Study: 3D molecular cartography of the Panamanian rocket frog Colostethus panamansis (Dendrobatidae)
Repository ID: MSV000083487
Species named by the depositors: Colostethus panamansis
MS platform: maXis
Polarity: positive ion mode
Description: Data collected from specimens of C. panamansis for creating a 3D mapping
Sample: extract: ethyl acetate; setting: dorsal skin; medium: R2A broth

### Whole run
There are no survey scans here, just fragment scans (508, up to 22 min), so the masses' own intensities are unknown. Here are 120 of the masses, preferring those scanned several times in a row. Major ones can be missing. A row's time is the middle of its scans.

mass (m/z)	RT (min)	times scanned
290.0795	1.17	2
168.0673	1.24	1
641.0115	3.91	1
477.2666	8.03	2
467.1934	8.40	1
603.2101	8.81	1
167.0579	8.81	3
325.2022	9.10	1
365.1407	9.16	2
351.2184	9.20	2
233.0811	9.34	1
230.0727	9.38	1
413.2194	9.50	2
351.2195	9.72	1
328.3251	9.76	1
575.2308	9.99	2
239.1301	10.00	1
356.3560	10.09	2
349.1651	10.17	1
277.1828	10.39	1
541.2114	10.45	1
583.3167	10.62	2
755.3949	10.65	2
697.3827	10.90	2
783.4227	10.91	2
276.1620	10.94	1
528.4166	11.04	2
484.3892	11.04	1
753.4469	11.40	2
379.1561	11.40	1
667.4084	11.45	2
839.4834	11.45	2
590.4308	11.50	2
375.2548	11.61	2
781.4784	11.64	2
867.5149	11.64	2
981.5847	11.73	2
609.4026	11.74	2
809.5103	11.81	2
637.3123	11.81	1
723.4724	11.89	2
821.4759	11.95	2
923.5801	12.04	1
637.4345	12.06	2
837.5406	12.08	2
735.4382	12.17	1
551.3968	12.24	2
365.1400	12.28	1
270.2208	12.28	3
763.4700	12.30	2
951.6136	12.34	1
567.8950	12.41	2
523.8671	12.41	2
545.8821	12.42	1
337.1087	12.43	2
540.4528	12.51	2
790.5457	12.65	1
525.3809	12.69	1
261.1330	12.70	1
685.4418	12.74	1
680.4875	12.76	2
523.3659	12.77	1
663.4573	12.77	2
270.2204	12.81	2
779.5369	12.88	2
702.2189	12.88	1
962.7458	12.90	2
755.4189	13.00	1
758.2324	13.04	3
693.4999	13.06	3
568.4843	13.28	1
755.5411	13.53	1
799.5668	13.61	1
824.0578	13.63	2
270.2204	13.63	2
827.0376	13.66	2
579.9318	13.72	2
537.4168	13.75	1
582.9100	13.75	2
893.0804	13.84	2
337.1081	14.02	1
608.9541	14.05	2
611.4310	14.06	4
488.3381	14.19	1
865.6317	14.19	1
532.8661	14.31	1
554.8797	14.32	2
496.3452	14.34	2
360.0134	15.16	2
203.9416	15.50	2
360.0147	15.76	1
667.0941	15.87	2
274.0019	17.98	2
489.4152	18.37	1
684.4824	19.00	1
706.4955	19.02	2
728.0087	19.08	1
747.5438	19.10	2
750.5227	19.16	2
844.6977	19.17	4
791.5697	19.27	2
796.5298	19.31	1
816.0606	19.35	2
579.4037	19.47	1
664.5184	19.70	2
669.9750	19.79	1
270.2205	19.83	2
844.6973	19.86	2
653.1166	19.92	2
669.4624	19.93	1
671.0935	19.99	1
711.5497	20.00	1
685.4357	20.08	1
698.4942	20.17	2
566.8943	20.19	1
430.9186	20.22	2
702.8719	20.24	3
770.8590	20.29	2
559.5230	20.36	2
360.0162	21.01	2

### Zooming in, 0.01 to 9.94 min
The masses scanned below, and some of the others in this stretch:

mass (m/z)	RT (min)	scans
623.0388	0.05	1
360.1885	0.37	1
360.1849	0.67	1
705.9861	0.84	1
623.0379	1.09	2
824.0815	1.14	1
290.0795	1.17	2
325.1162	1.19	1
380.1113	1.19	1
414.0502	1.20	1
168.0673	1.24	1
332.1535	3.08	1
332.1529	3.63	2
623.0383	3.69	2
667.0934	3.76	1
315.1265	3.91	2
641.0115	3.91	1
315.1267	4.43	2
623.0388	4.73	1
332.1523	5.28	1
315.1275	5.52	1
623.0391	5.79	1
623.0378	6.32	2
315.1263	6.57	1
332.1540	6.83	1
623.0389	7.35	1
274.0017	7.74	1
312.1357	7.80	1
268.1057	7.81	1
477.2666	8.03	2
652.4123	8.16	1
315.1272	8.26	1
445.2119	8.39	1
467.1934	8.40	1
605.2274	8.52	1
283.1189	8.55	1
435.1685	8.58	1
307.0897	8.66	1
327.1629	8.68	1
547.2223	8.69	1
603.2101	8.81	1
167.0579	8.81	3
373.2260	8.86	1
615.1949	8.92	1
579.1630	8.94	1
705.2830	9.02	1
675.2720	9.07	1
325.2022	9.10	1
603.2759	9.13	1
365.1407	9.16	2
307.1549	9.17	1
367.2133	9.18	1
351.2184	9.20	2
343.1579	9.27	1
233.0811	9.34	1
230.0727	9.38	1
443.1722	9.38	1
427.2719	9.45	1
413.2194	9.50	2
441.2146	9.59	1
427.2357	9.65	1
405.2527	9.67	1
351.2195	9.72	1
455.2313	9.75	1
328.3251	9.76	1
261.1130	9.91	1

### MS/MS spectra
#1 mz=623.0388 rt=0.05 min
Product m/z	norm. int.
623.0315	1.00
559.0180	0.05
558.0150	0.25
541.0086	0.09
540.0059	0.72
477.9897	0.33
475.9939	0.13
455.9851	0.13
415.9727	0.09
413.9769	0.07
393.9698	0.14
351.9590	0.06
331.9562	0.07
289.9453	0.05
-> Likely inorganic or metal-containing ion. This scan alone may not settle the call.

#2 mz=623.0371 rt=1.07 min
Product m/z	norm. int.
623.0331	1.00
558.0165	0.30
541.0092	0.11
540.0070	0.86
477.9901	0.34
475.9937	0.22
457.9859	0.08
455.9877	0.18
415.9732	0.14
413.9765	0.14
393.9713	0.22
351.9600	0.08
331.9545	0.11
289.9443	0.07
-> Likely inorganic or metal-containing ion. This scan alone may not settle the call.

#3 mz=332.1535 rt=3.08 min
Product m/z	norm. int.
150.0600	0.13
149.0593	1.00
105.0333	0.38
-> Ranked ion formulas (unconfirmed): C15H26NO5S+, score 0.48. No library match.

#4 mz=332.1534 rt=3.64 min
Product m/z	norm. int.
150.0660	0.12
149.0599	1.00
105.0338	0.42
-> Tentatively Diethylene glycol dibenzoate, O=C(OCCOCCOC(=O)c1ccccc1)c1ccccc1 (C18H18O5, [M+NH4]+). Class: Benzene and substituted derivatives.
Peak assignments: m/z 105.0338 C7H5O+; m/z 149.0599 C9H9O2+
Structure candidates for C18H18O5 [M+NH4]+, most likely first: Diethylene glycol dibenzoate, O=C(OCCOCCOC(=O)c1ccccc1)c1ccccc1: 0.55; something else: 0.45

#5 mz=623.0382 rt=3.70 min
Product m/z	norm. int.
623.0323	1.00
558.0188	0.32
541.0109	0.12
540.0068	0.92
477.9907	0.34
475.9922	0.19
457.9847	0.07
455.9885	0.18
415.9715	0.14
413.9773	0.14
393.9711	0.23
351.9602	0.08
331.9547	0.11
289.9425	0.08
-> Likely inorganic or metal-containing ion. This scan alone may not settle the call.

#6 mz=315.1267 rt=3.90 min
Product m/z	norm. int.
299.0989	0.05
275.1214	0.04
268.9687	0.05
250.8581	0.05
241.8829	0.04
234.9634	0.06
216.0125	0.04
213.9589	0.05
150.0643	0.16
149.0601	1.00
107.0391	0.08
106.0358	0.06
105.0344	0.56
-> Tentatively Diethylene glycol dibenzoate, O=C(OCCOCCOC(=O)c1ccccc1)c1ccccc1 (C18H18O5, [M+H]+). This scan alone may not settle the call.
Peak assignments: m/z 105.0344 C7H5O+; m/z 149.0601 C9H9O2+
Structure candidates for C18H18O5 [M+H]+, most likely first: Diethylene glycol dibenzoate, O=C(OCCOCCOC(=O)c1ccccc1)c1ccccc1: 0.70; something else: 0.30

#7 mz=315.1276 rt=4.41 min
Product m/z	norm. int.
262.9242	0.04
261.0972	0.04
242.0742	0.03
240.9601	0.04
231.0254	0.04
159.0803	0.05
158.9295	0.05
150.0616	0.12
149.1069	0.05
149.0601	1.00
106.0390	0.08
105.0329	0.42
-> Likely Diethylene glycol dibenzoate, O=C(OCCOCCOC(=O)c1ccccc1)c1ccccc1 or a close isomer (C18H18O5, [M+H]+).
Peak assignments: m/z 105.0329 C7H5O+; m/z 149.0601 C9H9O2+; m/z 159.0803 C11H11O+
Structure candidates for C18H18O5 [M+H]+, most likely first: Diethylene glycol dibenzoate, O=C(OCCOCCOC(=O)c1ccccc1)c1ccccc1: 0.47; something else: 0.53

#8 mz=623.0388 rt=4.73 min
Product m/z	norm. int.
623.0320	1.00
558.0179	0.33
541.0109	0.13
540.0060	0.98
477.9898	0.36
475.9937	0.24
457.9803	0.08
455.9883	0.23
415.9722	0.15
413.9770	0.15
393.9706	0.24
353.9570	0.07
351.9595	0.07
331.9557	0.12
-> Likely inorganic or metal-containing ion. This scan alone may not settle the call.

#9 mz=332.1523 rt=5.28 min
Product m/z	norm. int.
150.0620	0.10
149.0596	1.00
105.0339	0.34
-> Tentatively Diethylene glycol dibenzoate, O=C(OCCOCCOC(=O)c1ccccc1)c1ccccc1 (C18H18O5, [M+NH4]+). Class: Benzene and substituted derivatives.
Peak assignments: m/z 105.0339 C7H5O+; m/z 149.0596 C9H9O2+
Structure candidates for C18H18O5 [M+NH4]+, most likely first: Diethylene glycol dibenzoate, O=C(OCCOCCOC(=O)c1ccccc1)c1ccccc1: 0.55; something else: 0.45

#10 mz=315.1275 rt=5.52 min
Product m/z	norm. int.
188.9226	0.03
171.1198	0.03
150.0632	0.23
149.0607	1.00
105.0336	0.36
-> Likely Diethylene glycol dibenzoate, O=C(OCCOCCOC(=O)c1ccccc1)c1ccccc1 or a close isomer (C18H18O5, [M+H]+).
Peak assignments: m/z 105.0336 C7H5O+; m/z 149.0607 C9H9O2+
Structure candidates for C18H18O5 [M+H]+, most likely first: Diethylene glycol dibenzoate, O=C(OCCOCCOC(=O)c1ccccc1)c1ccccc1: 0.47; something else: 0.53

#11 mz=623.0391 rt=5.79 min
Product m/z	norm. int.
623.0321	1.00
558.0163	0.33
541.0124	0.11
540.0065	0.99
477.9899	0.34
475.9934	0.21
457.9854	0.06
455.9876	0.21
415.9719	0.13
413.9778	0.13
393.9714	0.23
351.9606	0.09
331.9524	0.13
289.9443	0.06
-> Likely inorganic or metal-containing ion. This scan alone may not settle the call.

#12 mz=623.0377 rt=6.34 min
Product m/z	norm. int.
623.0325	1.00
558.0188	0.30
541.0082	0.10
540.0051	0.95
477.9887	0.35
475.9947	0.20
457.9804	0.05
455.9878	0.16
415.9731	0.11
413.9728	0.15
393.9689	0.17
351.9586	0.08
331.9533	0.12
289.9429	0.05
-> Likely inorganic or metal-containing ion. This scan alone may not settle the call.

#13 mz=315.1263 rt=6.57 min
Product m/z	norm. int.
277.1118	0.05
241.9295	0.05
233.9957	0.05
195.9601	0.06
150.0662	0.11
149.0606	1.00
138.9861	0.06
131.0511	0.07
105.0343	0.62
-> Likely Diethylene glycol dibenzoate, O=C(OCCOCCOC(=O)c1ccccc1)c1ccccc1 or a close isomer (C18H18O5, [M+H]+).
Peak assignments: m/z 105.0343 C7H5O+; m/z 131.0511 C9H7O+; m/z 149.0606 C9H9O2+
Structure candidates for C18H18O5 [M+H]+, most likely first: Diethylene glycol dibenzoate, O=C(OCCOCCOC(=O)c1ccccc1)c1ccccc1: 0.47; something else: 0.53

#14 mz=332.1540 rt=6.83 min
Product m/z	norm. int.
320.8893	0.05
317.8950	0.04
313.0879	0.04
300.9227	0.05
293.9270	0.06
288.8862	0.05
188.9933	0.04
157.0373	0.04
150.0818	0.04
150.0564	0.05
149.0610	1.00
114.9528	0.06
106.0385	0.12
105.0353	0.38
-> Formula: undetermined. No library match.

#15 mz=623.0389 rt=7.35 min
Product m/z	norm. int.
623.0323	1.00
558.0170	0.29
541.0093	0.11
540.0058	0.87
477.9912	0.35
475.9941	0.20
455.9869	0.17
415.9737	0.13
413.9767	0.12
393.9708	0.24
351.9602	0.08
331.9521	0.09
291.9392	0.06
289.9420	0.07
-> Likely inorganic or metal-containing ion. This scan alone may not settle the call.

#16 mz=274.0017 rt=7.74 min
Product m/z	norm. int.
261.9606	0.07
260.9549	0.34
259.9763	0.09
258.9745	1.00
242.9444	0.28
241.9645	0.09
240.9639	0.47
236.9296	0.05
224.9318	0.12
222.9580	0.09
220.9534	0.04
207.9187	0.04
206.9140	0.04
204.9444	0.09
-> Likely inorganic or metal-containing ion.

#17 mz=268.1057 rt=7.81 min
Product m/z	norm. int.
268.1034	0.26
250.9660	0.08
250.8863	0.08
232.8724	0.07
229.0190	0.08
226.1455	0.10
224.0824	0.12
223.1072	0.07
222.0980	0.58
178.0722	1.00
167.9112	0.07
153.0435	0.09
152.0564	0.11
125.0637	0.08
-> Likely formula C10H13N5O4 ([M+H]+, ion C10H14N5O4+).
Peak assignments: m/z 152.0564 C5H6N5O+; m/z 178.0722 C7H8N5O+; m/z 222.0980 C9H12N5O2+; m/z 268.1034 precursor
Structure candidates for C10H13N5O4 [M+H]+, most likely first: Formycin-A, Nc1ncnc2c(C3OC(CO)C(O)C3O)n[nH]c12: 0.06; COCn1cnc2c(=O)[nH]c(NC(=O)C(C)O)nc21 (in silico): 0.05; something else: 0.89

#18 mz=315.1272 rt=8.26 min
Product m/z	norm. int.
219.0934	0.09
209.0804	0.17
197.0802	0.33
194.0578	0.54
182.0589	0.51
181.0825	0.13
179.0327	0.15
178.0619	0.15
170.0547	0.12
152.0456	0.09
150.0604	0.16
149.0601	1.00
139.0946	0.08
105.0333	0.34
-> [M+H]+ of C18H18O5, probably Diethylene glycol dibenzoate, O=C(OCCOCCOC(=O)c1ccccc1)c1ccccc1. Class: Benzene and substituted derivatives.
Peak assignments: m/z 105.0333 C7H5O+ benzoyl; m/z 149.0601 C9H9O2+ (piece *CCOC(=O)c1ccccc1); m/z 179.0327 C9H7O4+; m/z 197.0802 C10H13O4+; m/z 209.0804 C11H13O4+ (piece *OCCOCCOC(=O)c1ccccc1)
Structure candidates for C18H18O5 [M+H]+, most likely first: Diethylene glycol dibenzoate, O=C(OCCOCCOC(=O)c1ccccc1)c1ccccc1: 0.82; something else: 0.18

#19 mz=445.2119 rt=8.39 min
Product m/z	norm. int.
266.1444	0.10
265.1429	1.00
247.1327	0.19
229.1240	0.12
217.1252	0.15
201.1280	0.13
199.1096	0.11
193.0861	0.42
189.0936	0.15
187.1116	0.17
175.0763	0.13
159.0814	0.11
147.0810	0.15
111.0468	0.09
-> Tentatively dihydrophaseic acid 4-O-glucoside, CC(C=CC1(O)C2(C)COC1(C)CC(OC1OC(CO)C(O)C(O)C1O)C2)=CC(=O)O or a related isomer (C21H32O10, [M+H]+). Class: Prenol lipids. This scan alone may not settle the call.
Peak assignments: m/z 147.0810 C10H11O+; m/z 159.0814 C11H11O+; m/z 175.0763 C11H11O2+; m/z 187.1116 C13H15O+; m/z 193.0861 C11H13O3+; m/z 199.1096 C14H15O+; m/z 201.1280 C14H17O+; m/z 229.1240 C15H17O2+; m/z 247.1327 C15H19O3+; m/z 265.1429 C15H21O4+

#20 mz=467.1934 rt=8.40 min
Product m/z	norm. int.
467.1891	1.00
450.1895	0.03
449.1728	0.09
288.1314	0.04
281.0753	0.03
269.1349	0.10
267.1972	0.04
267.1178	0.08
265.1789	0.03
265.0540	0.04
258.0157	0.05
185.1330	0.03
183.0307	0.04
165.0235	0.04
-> Appears at about the same time as scan 19, and the two masses fit one molecule, C21H32O10, as [M+H]+ there and [M+Na]+ here. Tentatively dihydrophaseic acid 4-O-glucoside, CC(C=CC1(O)C2(C)COC1(C)CC(OC1OC(CO)C(O)C(O)C1O)C2)=CC(=O)O or a related isomer (C21H32O10, [M+Na]+). Another ion of the same compound would help confirm this.
Peak assignments: m/z 183.0307 C8H7O5+; m/z 185.1330 C14H17+; m/z 267.1178 C12H20NaO5+; m/z 267.1972 C16H27O3+; m/z 269.1349 C12H22NaO5+; m/z 467.1891 precursor

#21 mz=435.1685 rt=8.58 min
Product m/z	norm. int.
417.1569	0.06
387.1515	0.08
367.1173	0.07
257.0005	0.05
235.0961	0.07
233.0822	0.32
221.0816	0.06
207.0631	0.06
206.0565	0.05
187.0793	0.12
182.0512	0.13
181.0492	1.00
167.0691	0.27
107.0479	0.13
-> Ion formula probably C22H27O9+. This scan alone may not settle the call.
Peak assignments: m/z 107.0479 C7H7O+; m/z 167.0691 C9H11O3+; m/z 181.0492 C9H9O4+; m/z 207.0631 C11H11O4+; m/z 221.0816 C12H13O4+; m/z 233.0822 C13H13O4+; m/z 235.0961 C13H15O4+; m/z 367.1173 C21H19O6+; m/z 417.1569 C22H25O8+
Structure candidates for C22H26O9 [M+H]+, most likely first: Ciwujiatone, COc1cc(C(=O)C2COC(c3cc(OC)c(O)c(OC)c3)C2CO)cc(OC)c1O: 0.30; something else: 0.70

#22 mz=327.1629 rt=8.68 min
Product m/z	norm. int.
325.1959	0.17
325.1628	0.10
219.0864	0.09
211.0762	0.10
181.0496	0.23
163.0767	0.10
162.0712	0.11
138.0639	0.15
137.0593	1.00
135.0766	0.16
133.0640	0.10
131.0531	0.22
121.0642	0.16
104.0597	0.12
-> Likely formula C20H22O4 ([M+H]+, ion C20H23O4+). This scan alone may not settle the call.
Peak assignments: m/z 121.0642 C8H9O+; m/z 133.0640 C9H9O+; m/z 137.0593 C8H9O2+; m/z 163.0767 C10H11O2+; m/z 181.0496 C9H9O4+; m/z 211.0762 C14H11O2+

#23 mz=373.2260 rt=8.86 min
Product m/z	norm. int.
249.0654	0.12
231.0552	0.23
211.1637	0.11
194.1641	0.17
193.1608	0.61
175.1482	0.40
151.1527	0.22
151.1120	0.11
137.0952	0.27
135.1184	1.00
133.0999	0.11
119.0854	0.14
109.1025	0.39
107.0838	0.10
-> Precursor loses C6H12O6 to 193.1608. Low-mass fragments fit 135.1184 C10H15+, 109.1025 C8H13+. Formula: undetermined. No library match.

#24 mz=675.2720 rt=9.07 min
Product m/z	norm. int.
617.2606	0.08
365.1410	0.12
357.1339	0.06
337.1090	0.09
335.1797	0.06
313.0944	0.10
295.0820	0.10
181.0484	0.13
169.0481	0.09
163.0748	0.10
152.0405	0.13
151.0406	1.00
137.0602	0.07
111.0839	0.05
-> Ion formula probably C34H43O14+. This scan alone may not settle the call.
Peak assignments: m/z 137.0602 C8H9O2+; m/z 151.0406 C8H7O3+; m/z 163.0748 C10H11O2+; m/z 169.0481 C8H9O4+; m/z 181.0484 C9H9O4+; m/z 295.0820 C14H15O7+; m/z 313.0944 C14H17O8+; m/z 335.1797 C26H23+; m/z 357.1339 C20H21O6+; m/z 617.2606 C32H41O12+
Structure candidates for C34H42O14 [M+H]+, most likely first: COc1cc(CC(CO)C(CO)Cc2ccc(OC3OC(COC(=O)c4ccc(O)c(OC)c4)C(O)C(O)C3O)c(OC)c2)ccc1O: 0.22; something else: 0.78

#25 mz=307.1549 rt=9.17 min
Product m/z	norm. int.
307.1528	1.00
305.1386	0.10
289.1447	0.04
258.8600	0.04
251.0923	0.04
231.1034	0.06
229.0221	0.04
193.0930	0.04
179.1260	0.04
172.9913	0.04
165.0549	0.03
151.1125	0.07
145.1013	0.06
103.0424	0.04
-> Ion formula probably C17H23O5+.

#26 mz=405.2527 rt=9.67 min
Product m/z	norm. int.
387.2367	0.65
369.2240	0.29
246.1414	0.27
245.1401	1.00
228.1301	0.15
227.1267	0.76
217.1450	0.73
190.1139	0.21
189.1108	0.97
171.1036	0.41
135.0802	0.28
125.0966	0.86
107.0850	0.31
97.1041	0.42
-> Ion formula probably C20H37O8+.
Peak assignments: m/z 107.0850 C8H11+; m/z 125.0966 C8H13O+; m/z 135.0802 C9H11O+; m/z 171.1036 C9H15O3+; m/z 189.1108 C9H17O4+; m/z 217.1450 C11H21O4+; m/z 227.1267 C12H19O4+; m/z 245.1401 C12H21O5+; m/z 369.2240 C20H33O6+; m/z 387.2367 C20H35O7+

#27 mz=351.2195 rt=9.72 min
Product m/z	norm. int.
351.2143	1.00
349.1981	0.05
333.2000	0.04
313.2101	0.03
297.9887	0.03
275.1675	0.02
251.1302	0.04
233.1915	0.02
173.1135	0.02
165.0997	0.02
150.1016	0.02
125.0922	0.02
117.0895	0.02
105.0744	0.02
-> Formula: undetermined. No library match.

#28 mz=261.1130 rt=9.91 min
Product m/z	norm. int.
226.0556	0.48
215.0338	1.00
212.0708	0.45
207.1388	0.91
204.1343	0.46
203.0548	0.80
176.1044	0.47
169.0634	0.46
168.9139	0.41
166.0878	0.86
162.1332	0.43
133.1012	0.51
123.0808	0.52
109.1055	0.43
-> Ion formula probably C13H18NaO4+. Another ion of the same compound would help confirm this.

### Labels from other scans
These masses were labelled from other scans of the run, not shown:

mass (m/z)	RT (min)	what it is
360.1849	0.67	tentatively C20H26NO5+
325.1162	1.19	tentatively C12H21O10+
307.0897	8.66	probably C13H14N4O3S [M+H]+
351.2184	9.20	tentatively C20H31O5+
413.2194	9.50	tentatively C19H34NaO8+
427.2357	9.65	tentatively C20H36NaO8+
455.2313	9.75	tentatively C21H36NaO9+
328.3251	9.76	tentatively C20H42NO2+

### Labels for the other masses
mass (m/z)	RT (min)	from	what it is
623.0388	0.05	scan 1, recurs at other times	probably an inorganic or metal-containing ion (perhaps background, or a peak's tail)
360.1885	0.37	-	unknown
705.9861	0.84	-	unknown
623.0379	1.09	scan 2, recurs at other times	probably an inorganic or metal-containing ion (perhaps background, or a peak's tail)
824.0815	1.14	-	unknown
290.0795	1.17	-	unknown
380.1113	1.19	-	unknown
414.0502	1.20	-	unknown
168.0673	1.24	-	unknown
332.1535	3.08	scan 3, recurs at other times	unknown (perhaps background, or a peak's tail)
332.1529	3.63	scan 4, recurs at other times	tentatively Diethylene glycol dibenzoate, C18H18O5 [M+NH4]+, usually a lab contaminant (perhaps background, or a peak's tail)
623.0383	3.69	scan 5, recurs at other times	probably an inorganic or metal-containing ion (perhaps background, or a peak's tail)
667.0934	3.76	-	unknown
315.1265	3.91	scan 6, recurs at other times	tentatively Diethylene glycol dibenzoate, C18H18O5 [M+H]+, usually a lab contaminant (perhaps background, or a peak's tail)
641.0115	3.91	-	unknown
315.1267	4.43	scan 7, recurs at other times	likely Diethylene glycol dibenzoate or an isomer, C18H18O5 [M+H]+, usually a lab contaminant (perhaps background, or a peak's tail)
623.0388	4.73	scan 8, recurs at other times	probably an inorganic or metal-containing ion (perhaps background, or a peak's tail)
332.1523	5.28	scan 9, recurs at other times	tentatively Diethylene glycol dibenzoate, C18H18O5 [M+NH4]+, usually a lab contaminant (perhaps background, or a peak's tail)
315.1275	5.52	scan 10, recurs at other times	likely Diethylene glycol dibenzoate or an isomer, C18H18O5 [M+H]+, usually a lab contaminant (perhaps background, or a peak's tail)
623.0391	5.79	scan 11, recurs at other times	probably an inorganic or metal-containing ion (perhaps background, or a peak's tail)
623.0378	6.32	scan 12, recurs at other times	probably an inorganic or metal-containing ion (perhaps background, or a peak's tail)
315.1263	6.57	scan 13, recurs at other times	likely Diethylene glycol dibenzoate or an isomer, C18H18O5 [M+H]+, usually a lab contaminant (perhaps background, or a peak's tail)
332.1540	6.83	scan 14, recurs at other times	unknown (perhaps background, or a peak's tail)
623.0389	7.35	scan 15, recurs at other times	probably an inorganic or metal-containing ion (perhaps background, or a peak's tail)
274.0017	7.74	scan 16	probably an inorganic or metal-containing ion
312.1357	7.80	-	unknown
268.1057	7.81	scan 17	probably C10H13N5O4 [M+H]+
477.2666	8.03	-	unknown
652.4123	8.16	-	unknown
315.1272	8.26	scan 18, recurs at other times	likely Diethylene glycol dibenzoate, C18H18O5 [M+H]+, usually a lab contaminant (perhaps background, or a peak's tail)
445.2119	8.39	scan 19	tentatively dihydrophaseic acid 4-O-glucoside or an isomer, C21H32O10 [M+H]+
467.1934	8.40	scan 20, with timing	probably [M+Na]+ of the molecule that gives 445.2119 (tentatively dihydrophaseic acid 4-O-glucoside or an isomer)
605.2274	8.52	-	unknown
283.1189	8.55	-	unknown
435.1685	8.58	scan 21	tentatively C22H27O9+
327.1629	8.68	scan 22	probably C20H22O4 [M+H]+
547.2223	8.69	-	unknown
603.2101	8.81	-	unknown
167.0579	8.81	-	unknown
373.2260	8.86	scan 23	unknown
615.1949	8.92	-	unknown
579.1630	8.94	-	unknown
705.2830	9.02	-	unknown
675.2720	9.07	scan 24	tentatively C34H43O14+
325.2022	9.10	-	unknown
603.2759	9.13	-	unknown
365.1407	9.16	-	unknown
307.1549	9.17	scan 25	tentatively C17H23O5+
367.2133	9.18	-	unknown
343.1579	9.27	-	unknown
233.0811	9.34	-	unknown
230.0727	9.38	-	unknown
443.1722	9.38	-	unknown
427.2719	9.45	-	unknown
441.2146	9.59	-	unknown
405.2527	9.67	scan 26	tentatively C20H37O8+
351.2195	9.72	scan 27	unknown
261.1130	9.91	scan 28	tentatively C13H18NaO4+

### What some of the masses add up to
- At 8.39 min, 2 masses probably come from one molecule, tentatively dihydrophaseic acid 4-O-glucoside or an isomer (C21H32O10): 445.2119 [M+H]+ and 467.1934 [M+Na]+.